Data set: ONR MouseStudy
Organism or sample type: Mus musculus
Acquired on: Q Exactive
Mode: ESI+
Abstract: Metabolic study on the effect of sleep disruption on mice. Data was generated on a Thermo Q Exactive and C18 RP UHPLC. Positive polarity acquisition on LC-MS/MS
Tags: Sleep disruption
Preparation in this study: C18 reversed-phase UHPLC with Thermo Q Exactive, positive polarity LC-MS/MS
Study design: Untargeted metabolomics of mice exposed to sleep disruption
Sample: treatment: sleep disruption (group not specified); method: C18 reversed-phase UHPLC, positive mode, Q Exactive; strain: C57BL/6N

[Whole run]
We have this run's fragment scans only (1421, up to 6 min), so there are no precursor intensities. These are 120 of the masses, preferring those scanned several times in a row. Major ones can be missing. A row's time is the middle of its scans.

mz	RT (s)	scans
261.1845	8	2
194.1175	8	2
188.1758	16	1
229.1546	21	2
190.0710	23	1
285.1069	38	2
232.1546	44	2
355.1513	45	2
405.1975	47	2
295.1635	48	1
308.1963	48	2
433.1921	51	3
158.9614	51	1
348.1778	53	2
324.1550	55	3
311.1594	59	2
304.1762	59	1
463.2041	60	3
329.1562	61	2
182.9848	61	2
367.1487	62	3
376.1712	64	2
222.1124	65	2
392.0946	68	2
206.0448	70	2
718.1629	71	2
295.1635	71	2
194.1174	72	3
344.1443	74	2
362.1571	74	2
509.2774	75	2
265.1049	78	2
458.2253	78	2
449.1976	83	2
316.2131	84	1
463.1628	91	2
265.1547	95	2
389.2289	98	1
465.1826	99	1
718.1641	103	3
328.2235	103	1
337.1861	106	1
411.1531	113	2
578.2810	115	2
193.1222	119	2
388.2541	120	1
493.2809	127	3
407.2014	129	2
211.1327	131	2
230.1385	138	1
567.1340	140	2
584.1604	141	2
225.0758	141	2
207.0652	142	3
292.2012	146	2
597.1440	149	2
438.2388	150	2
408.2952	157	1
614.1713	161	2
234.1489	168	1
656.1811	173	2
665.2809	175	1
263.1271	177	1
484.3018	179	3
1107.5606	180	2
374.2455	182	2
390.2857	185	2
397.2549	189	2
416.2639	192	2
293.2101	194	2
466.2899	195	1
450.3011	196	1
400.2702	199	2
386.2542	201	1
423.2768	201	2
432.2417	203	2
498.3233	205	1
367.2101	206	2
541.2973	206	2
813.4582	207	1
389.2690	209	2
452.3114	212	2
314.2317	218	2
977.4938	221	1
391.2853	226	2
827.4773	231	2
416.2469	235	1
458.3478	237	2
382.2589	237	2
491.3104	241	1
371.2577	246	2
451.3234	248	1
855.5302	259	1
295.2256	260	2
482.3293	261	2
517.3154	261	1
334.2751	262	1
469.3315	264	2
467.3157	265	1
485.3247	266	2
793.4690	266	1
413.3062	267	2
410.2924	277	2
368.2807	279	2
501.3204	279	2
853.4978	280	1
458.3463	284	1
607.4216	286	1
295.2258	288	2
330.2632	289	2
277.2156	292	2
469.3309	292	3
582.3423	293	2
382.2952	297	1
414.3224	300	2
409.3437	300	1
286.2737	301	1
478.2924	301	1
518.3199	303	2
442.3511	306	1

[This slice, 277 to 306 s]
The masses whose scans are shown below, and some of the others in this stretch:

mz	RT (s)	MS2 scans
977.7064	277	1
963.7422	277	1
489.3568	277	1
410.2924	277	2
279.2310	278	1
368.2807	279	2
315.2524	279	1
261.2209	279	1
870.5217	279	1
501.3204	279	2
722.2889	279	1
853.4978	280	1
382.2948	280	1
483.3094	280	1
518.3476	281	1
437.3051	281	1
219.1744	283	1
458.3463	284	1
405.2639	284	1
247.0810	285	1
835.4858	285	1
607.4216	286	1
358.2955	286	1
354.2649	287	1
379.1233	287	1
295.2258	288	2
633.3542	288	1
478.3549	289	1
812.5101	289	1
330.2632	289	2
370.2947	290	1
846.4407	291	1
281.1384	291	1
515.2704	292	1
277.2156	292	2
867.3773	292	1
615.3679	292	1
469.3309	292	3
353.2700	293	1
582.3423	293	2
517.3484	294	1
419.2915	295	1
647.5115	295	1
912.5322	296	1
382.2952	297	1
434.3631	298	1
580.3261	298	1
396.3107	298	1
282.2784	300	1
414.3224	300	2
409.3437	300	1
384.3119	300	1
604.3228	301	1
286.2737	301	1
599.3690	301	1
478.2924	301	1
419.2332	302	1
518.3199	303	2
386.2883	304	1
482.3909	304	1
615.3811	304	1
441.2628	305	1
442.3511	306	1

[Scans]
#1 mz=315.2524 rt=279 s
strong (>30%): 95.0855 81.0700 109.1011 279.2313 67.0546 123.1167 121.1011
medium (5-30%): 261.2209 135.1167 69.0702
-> Ion C18H35O4+, likely [M+H]+ of C18H34O4; structure open. (p = 0.80).
Peak assignments: 67.0546 C5H7+; 69.0702 C5H9+; 81.0700 C6H9+; 95.0855 C7H11+; 109.1011 C8H13+; 121.1011 C9H13+; 123.1167 C9H15+; 135.1167 C10H15+; 261.2209 C18H29O+ loss of 3 H2O; 279.2313 C18H31O2+ loss of 2 H2O
Possible structures for C18H34O4 [M+H]+ (probability): 18-hydroxy-(9,10)-epoxy-octadecanoate, O=C(O)CCCCCCCC1OC1CCCCCCCCO: 0.10; other: 0.90

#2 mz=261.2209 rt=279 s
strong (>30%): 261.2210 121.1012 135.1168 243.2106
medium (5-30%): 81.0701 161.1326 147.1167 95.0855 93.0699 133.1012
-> Composition C18H29O+; not identified further. (p = 1.00).
Peak assignments: 81.0701 C6H9+; 93.0699 C7H9+; 95.0855 C7H11+; 121.1012 C9H13+; 133.1012 C10H13+; 135.1168 C10H15+; 147.1167 C11H15+; 161.1326 C12H17+; 243.2106 C18H27+ loss of H2O; 261.2210 precursor

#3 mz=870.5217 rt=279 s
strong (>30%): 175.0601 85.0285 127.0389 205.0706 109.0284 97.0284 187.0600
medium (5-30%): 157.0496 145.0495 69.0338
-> Ion C45H76NO15+, likely [M+NH4]+ of C45H72O15; structure open. (p = 0.91). Likely class: Prenol lipids.
Peak assignments: 69.0338 C4H5O+; 85.0285 C4H5O2+; 97.0284 C5H5O2+; 109.0284 C6H5O2+; 127.0389 C6H7O3+; 145.0495 C6H9O4+; 157.0496 C7H9O4+; 175.0601 C7H11O5+; 187.0600 C8H11O5+; 205.0706 C8H13O6+

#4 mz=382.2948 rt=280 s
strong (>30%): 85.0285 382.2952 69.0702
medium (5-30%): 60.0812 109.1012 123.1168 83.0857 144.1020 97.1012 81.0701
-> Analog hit: CAR 18:2 | [M+H]+ | delta -42.0470 | -C3H6. (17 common, 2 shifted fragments) Formula C22H39NO4, [M+H]+. Likely change: C3H6 fewer (shorter chain). The formula is firmer than the structure.
Peak assignments: 60.0812 C3H10N+; 69.0702 C5H9+; 81.0701 C6H9+; 83.0857 C6H11+; 85.0285 C4H5O2+; 97.1012 C7H13+; 109.1012 C8H13+; 123.1168 C9H15+; 144.1020 C7H14NO2+; 382.2952 precursor

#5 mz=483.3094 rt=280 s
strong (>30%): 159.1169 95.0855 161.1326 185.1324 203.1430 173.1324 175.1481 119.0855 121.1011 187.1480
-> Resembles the [M+H]+ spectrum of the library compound (C#CCOC(=O)C1(C)CCC2(C)CCC3(C)C(=C2C1)CC(=O)C1C2(C)CCC(OC(C)=O)C(C)(C)C2CCC13C, m/z 551.3731); the precursor differs by -C5H8. 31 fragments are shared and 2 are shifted. Formula C30H42O5, [M+H]+. The formula is firmer than the structure.
Peak assignments: 95.0855 C7H11+; 119.0855 C9H11+; 121.1011 C9H13+; 159.1169 C12H15+; 161.1326 C12H17+; 173.1324 C13H17+; 175.1481 C13H19+; 185.1324 C14H17+; 187.1480 C14H19+; 203.1430 C14H19O+

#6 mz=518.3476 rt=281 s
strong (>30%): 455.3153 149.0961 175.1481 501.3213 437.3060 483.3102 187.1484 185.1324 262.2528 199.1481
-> Composition C30H48NO6+; not identified further. (p = 0.99).
Peak assignments: 149.0961 C10H13O+; 175.1481 C13H19+; 185.1324 C14H17+; 187.1484 C14H19+; 199.1481 C15H19+; 262.2528 C18H32N+; 437.3060 C29H41O3+; 455.3153 C29H43O4+ loss of CH5NO2; 483.3102 C30H43O5+ loss of H2O + NH3; 501.3213 C30H45O6+ loss of NH3

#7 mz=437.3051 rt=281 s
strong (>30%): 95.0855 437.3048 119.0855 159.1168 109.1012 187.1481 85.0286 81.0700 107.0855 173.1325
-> Composition C29H41O3+; not identified further. (p = 1.00).
Peak assignments: 81.0700 C6H9+; 85.0286 C4H5O2+; 95.0855 C7H11+; 107.0855 C8H11+; 109.1012 C8H13+; 119.0855 C9H11+; 159.1168 C12H15+; 173.1325 C13H17+; 187.1481 C14H19+; 437.3048 precursor

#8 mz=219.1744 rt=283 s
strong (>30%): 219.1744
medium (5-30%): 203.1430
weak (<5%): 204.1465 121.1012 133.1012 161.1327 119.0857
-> Ion C15H23O+, likely [M+H]+ of C15H22O; structure open. (p = 0.93).
Peak assignments: 121.1012 C9H13+ loss of C6H10O; 133.1012 C10H13+ loss of C5H10O; 161.1327 C12H17+ loss of C3H6O; 203.1430 C14H19O+ loss of CH4; 219.1744 precursor
Possible structures for C15H22O [M+H]+ (probability): 3,5-Di-tert-butylbenzaldehyde, CC(C)(C)c1cc(C=O)cc(C(C)(C)C)c1: 0.16; other: 0.84

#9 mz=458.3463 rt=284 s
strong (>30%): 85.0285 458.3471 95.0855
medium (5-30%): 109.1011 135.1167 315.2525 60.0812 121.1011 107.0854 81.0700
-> [M+H]+ of CAR 18:1;O2, C25H47NO6 (rule-based lipid annotation). Only the carbons, unsaturation and extra oxygens of the chain are known.
Peak assignments: 60.0812 C3H10N+; 81.0700 C6H9+; 85.0285 C4H5O2+; 95.0855 C7H11+; 107.0854 C8H11+; 109.1011 C8H13+; 121.1011 C9H13+; 135.1167 C10H15+; 315.2525 C18H35O4+; 458.3471 precursor

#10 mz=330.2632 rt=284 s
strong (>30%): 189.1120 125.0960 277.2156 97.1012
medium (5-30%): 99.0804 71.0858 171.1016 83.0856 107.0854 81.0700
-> Ion C18H36NO4+, likely [M+NH4]+ of C18H32O4; structure open. (p = 0.98). Likely class: Fatty Acyls.
Peak assignments: 71.0858 C5H11+; 81.0700 C6H9+; 83.0856 C6H11+; 97.1012 C7H13+; 99.0804 C6H11O+; 107.0854 C8H11+; 125.0960 C8H13O+; 171.1016 C9H15O3+; 189.1120 C9H17O4+; 277.2156 C18H29O2+ loss of 2 H2O + NH3

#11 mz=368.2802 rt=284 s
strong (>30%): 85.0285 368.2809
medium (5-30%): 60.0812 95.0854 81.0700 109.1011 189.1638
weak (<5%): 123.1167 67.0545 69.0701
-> Lipid: CAR 14:2 (C21H37NO4, [M+H]+). Double-bond position and branching are not determined.
Peak assignments: 60.0812 C3H10N+; 81.0700 C6H9+; 85.0285 C4H5O2+; 95.0854 C7H11+; 109.1011 C8H13+; 123.1167 C9H15+; 189.1638 C14H21+; 368.2809 precursor

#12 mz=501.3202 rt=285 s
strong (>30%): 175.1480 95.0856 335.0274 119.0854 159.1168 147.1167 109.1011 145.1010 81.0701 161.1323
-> Composition C30H45O6+; not identified further. (p = 1.00). Likely class: Prenol lipids.
Peak assignments: 81.0701 C6H9+; 95.0856 C7H11+; 109.1011 C8H13+; 119.0854 C9H11+; 145.1010 C11H13+; 147.1167 C11H15+; 159.1168 C12H15+; 161.1323 C12H17+; 175.1480 C13H19+

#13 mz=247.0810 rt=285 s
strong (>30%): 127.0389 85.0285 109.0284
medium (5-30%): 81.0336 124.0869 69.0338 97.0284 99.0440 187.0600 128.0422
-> Composition C10H15O7+; not identified further. (p = 1.00).
Peak assignments: 69.0338 C4H5O+; 81.0336 C5H5O+; 85.0285 C4H5O2+; 97.0284 C5H5O2+; 99.0440 C5H7O2+; 109.0284 C6H5O2+; 127.0389 C6H7O3+; 187.0600 C8H11O5+ loss of C2H4O2

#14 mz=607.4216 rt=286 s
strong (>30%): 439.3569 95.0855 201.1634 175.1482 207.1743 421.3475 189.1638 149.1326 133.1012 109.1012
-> Ion C35H59O8+, likely [M+H]+ of C35H58O8; structure open. (p = 0.96). Likely class: Prenol lipids.
Peak assignments: 95.0855 C7H11+; 109.1012 C8H13+; 133.1012 C10H13+; 149.1326 C11H17+; 175.1482 C13H19+; 189.1638 C14H21+; 201.1634 C15H21+; 207.1743 C14H23O+; 439.3569 C30H47O2+
Possible structures for C35H58O8 [M+H]+ (probability): CC1(C)CC2C3=CCC4C5(C)CCC(O)C(C)(CO)C5CCC4(C)C3(C)CCC2(C)C(OC2OCC(O)C(O)C2O)C1O: 0.13; CC1(C)CC2C3=CCC4C5(C)CCC(O)C(C)(CO)C5CCC4(C)C3(C)CCC2(C)C(O)C1OC1OCC(O)C(O)C1O: 0.05; other: 0.82

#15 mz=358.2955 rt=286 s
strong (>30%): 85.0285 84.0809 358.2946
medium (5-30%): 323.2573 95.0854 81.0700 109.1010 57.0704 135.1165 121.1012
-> acylcarnitine; CAR 13:0; C20H39NO4; [M+H]+. The spectrum gives chain length, not branching or attachment site.
Peak assignments: 57.0704 C4H9+; 81.0700 C6H9+; 84.0809 C5H10N+; 85.0285 C4H5O2+; 95.0854 C7H11+; 109.1010 C8H13+; 121.1012 C9H13+; 135.1165 C10H15+; 323.2573 C20H35O3+ loss of H2O + NH3; 358.2946 precursor

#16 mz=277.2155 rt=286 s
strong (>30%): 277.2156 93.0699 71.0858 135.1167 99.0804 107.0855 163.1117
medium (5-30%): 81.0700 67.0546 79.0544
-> Appears at about the same time as scan 10, and together they fit one molecule, C18H32O4, as [M+NH4]+ there and [M+H-2H2O]+ here. The ion is then C18H29O2+.
Peak assignments: 67.0546 C5H7+; 71.0858 C5H11+; 79.0544 C6H7+; 81.0700 C6H9+; 93.0699 C7H9+; 99.0804 C6H11O+; 107.0855 C8H11+; 135.1167 C10H15+; 163.1117 C11H15O+; 277.2156 precursor

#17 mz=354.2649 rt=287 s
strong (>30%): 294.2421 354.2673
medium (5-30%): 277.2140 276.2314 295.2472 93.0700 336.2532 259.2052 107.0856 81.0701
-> Composition C20H36NO4+; not identified further. (p = 1.00).
Peak assignments: 81.0701 C6H9+; 93.0700 C7H9+; 107.0856 C8H11+; 259.2052 C18H27O+; 276.2314 C18H30NO+ loss of C2H6O3; 294.2421 C18H32NO2+ loss of C2H4O2; 336.2532 C20H34NO3+ loss of H2O; 354.2673 precursor

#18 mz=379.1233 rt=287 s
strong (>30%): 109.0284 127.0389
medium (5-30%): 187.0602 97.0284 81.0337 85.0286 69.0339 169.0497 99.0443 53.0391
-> Composition C15H23O11+; not identified further. (p = 1.00).
Peak assignments: 53.0391 C4H5+; 69.0339 C4H5O+; 81.0337 C5H5O+; 85.0286 C4H5O2+; 97.0284 C5H5O2+; 99.0443 C5H7O2+; 109.0284 C6H5O2+; 127.0389 C6H7O3+; 169.0497 C8H9O4+; 187.0602 C8H11O5+

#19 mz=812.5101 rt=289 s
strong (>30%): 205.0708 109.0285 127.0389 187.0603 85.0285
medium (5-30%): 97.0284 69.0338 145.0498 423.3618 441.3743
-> Ion C43H74NO13+, likely [M+NH4]+ of C43H70O13; structure open. (p = 0.99).
Peak assignments: 69.0338 C4H5O+; 85.0285 C4H5O2+; 97.0284 C5H5O2+; 109.0285 C6H5O2+; 127.0389 C6H7O3+; 145.0498 C6H9O4+; 187.0603 C8H11O5+; 205.0708 C8H13O6+; 423.3618 C30H47O+; 441.3743 C30H49O2+

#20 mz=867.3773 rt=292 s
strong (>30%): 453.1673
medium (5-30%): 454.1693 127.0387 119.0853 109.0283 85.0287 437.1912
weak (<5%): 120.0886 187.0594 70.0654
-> Small ions: 119.0853 C9H11+, 85.0287 C4H5O2+.

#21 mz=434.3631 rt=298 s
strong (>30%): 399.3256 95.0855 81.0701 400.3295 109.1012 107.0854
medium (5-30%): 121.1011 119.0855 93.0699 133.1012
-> Composition C27H48NO3+; not identified further. (p = 1.00). Likely class: Steroids and steroid derivatives.
Peak assignments: 81.0701 C6H9+; 93.0699 C7H9+; 95.0855 C7H11+; 107.0854 C8H11+; 109.1012 C8H13+; 119.0855 C9H11+; 121.1011 C9H13+; 133.1012 C10H13+; 399.3256 C27H43O2+ loss of H2O + NH3

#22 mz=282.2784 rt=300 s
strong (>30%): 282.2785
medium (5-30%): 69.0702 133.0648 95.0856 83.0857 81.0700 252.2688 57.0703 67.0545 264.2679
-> Composition C18H36NO+; not identified further. (p = 1.00).
Peak assignments: 57.0703 C4H9+; 67.0545 C5H7+; 69.0702 C5H9+; 81.0700 C6H9+; 83.0857 C6H11+; 95.0856 C7H11+; 252.2688 C17H34N+ loss of CH2O; 264.2679 C18H34N+ loss of H2O; 282.2785 precursor

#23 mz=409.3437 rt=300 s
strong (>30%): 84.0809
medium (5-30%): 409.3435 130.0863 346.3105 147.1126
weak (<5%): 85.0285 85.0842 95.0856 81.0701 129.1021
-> Ion C24H45N2O3+, likely [M+H]+ of C24H44N2O3; structure open. (p = 0.98). Likely class: Carboxylic acids and derivatives.
Peak assignments: 84.0809 C5H10N+; 85.0285 C4H5O2+; 130.0863 C6H12NO2+; 147.1126 C6H15N2O2+; 346.3105 C23H40NO+ loss of CH5NO2; 409.3435 precursor

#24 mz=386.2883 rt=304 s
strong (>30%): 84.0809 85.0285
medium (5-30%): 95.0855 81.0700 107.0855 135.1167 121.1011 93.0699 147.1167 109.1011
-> Level 3: CAR 14:1;O | C21H39NO5 | [M+H]+.
Peak assignments: 81.0700 C6H9+; 84.0809 C5H10N+; 85.0285 C4H5O2+; 93.0699 C7H9+; 95.0855 C7H11+; 107.0855 C8H11+; 109.1011 C8H13+; 121.1011 C9H13+; 135.1167 C10H15+; 147.1167 C11H15+

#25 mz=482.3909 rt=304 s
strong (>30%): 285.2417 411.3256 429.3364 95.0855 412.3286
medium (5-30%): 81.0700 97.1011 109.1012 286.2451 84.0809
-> Small ions: 109.1012 C8H13+, 97.1011 C7H13+, 95.0855 C7H11+, 84.0809 C5H10N+, 81.0700 C6H9+. Possible markers: 84.0809 (lysine or pipecolate immonium).

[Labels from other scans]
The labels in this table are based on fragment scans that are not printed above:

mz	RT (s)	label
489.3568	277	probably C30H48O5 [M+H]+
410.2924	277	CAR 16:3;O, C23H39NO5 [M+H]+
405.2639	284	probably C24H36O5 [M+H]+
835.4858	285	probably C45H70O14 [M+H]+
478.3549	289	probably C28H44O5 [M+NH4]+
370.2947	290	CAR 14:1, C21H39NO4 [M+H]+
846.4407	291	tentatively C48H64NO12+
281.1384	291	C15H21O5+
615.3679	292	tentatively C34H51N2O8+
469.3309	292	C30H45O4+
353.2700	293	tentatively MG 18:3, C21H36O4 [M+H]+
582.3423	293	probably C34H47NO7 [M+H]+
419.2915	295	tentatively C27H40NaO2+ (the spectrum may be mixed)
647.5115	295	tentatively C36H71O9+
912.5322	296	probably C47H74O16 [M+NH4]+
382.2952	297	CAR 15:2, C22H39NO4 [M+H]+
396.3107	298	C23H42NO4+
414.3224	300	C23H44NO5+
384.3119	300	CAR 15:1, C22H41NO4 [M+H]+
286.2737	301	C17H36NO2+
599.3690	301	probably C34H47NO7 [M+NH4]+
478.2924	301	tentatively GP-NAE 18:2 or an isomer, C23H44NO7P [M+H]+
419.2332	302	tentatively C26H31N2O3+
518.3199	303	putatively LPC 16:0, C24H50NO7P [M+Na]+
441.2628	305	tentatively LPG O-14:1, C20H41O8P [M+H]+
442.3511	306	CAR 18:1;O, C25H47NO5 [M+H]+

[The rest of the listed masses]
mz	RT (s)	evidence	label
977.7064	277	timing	probably [2M+H]+ of the molecule that gives 489.3568 (C30H48O5)
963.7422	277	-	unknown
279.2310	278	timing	probably [M+H-2H2O]+ of the molecule that gives 315.2524 (C18H34O4)
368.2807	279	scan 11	CAR 14:2, C21H37NO4 [M+H]+
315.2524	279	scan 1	probably C18H34O4 [M+H]+
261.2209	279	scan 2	C18H29O+
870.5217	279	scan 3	probably C45H72O15 [M+NH4]+
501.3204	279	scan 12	C30H45O6+
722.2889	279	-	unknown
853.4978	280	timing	probably [M+H]+ of the molecule that gives 870.5217 (C45H72O15)
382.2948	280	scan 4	probably C22H39NO4 [M+H]+
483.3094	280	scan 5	probably C30H42O5 [M+H]+
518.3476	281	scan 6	C30H48NO6+
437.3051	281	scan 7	C29H41O3+
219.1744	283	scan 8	probably C15H22O [M+H]+
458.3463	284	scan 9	CAR 18:1;O2, C25H47NO6 [M+H]+
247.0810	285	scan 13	C10H15O7+
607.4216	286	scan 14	probably C35H58O8 [M+H]+
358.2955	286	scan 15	CAR 13:0, C20H39NO4 [M+H]+
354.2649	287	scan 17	C20H36NO4+
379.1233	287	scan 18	C15H23O11+
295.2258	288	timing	probably [M+H-H2O]+ of the molecule that gives 330.2632 (C18H32O4)
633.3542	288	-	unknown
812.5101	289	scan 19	probably C43H70O13 [M+NH4]+
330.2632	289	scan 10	probably C18H32O4 [M+NH4]+
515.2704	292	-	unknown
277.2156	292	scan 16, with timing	probably [M+H-2H2O]+ of the molecule that gives 330.2632 (C18H32O4)
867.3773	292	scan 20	unknown
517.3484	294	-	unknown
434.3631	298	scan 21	C27H48NO3+
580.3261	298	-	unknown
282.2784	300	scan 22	C18H36NO+
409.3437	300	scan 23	probably C24H44N2O3 [M+H]+
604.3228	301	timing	probably [M+Na]+ of the molecule that gives 599.3690 (C34H47NO7)
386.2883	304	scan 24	CAR 14:1;O, C21H39NO5 [M+H]+
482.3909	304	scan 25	unknown
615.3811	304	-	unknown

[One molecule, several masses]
- At 277 s, 2 masses probably come from one molecule, C30H48O5: 489.3568 [M+H]+ and 977.7064 [2M+H]+.
- At 279 s, 2 masses probably come from one molecule, C18H34O4: 315.2524 [M+H]+ and 279.2310 [M+H-2H2O]+.
- At 279 s, 2 masses probably come from one molecule, C45H72O15: 870.5217 [M+NH4]+ and 853.4978 [M+H]+.
- At 289 s, 3 masses probably come from one molecule, C18H32O4: 330.2632 [M+NH4]+, 295.2258 [M+H-H2O]+ and 277.2156 [M+H-2H2O]+.
- At 301 s, 2 masses probably come from one molecule, C34H47NO7: 599.3690 [M+NH4]+ and 604.3228 [M+Na]+.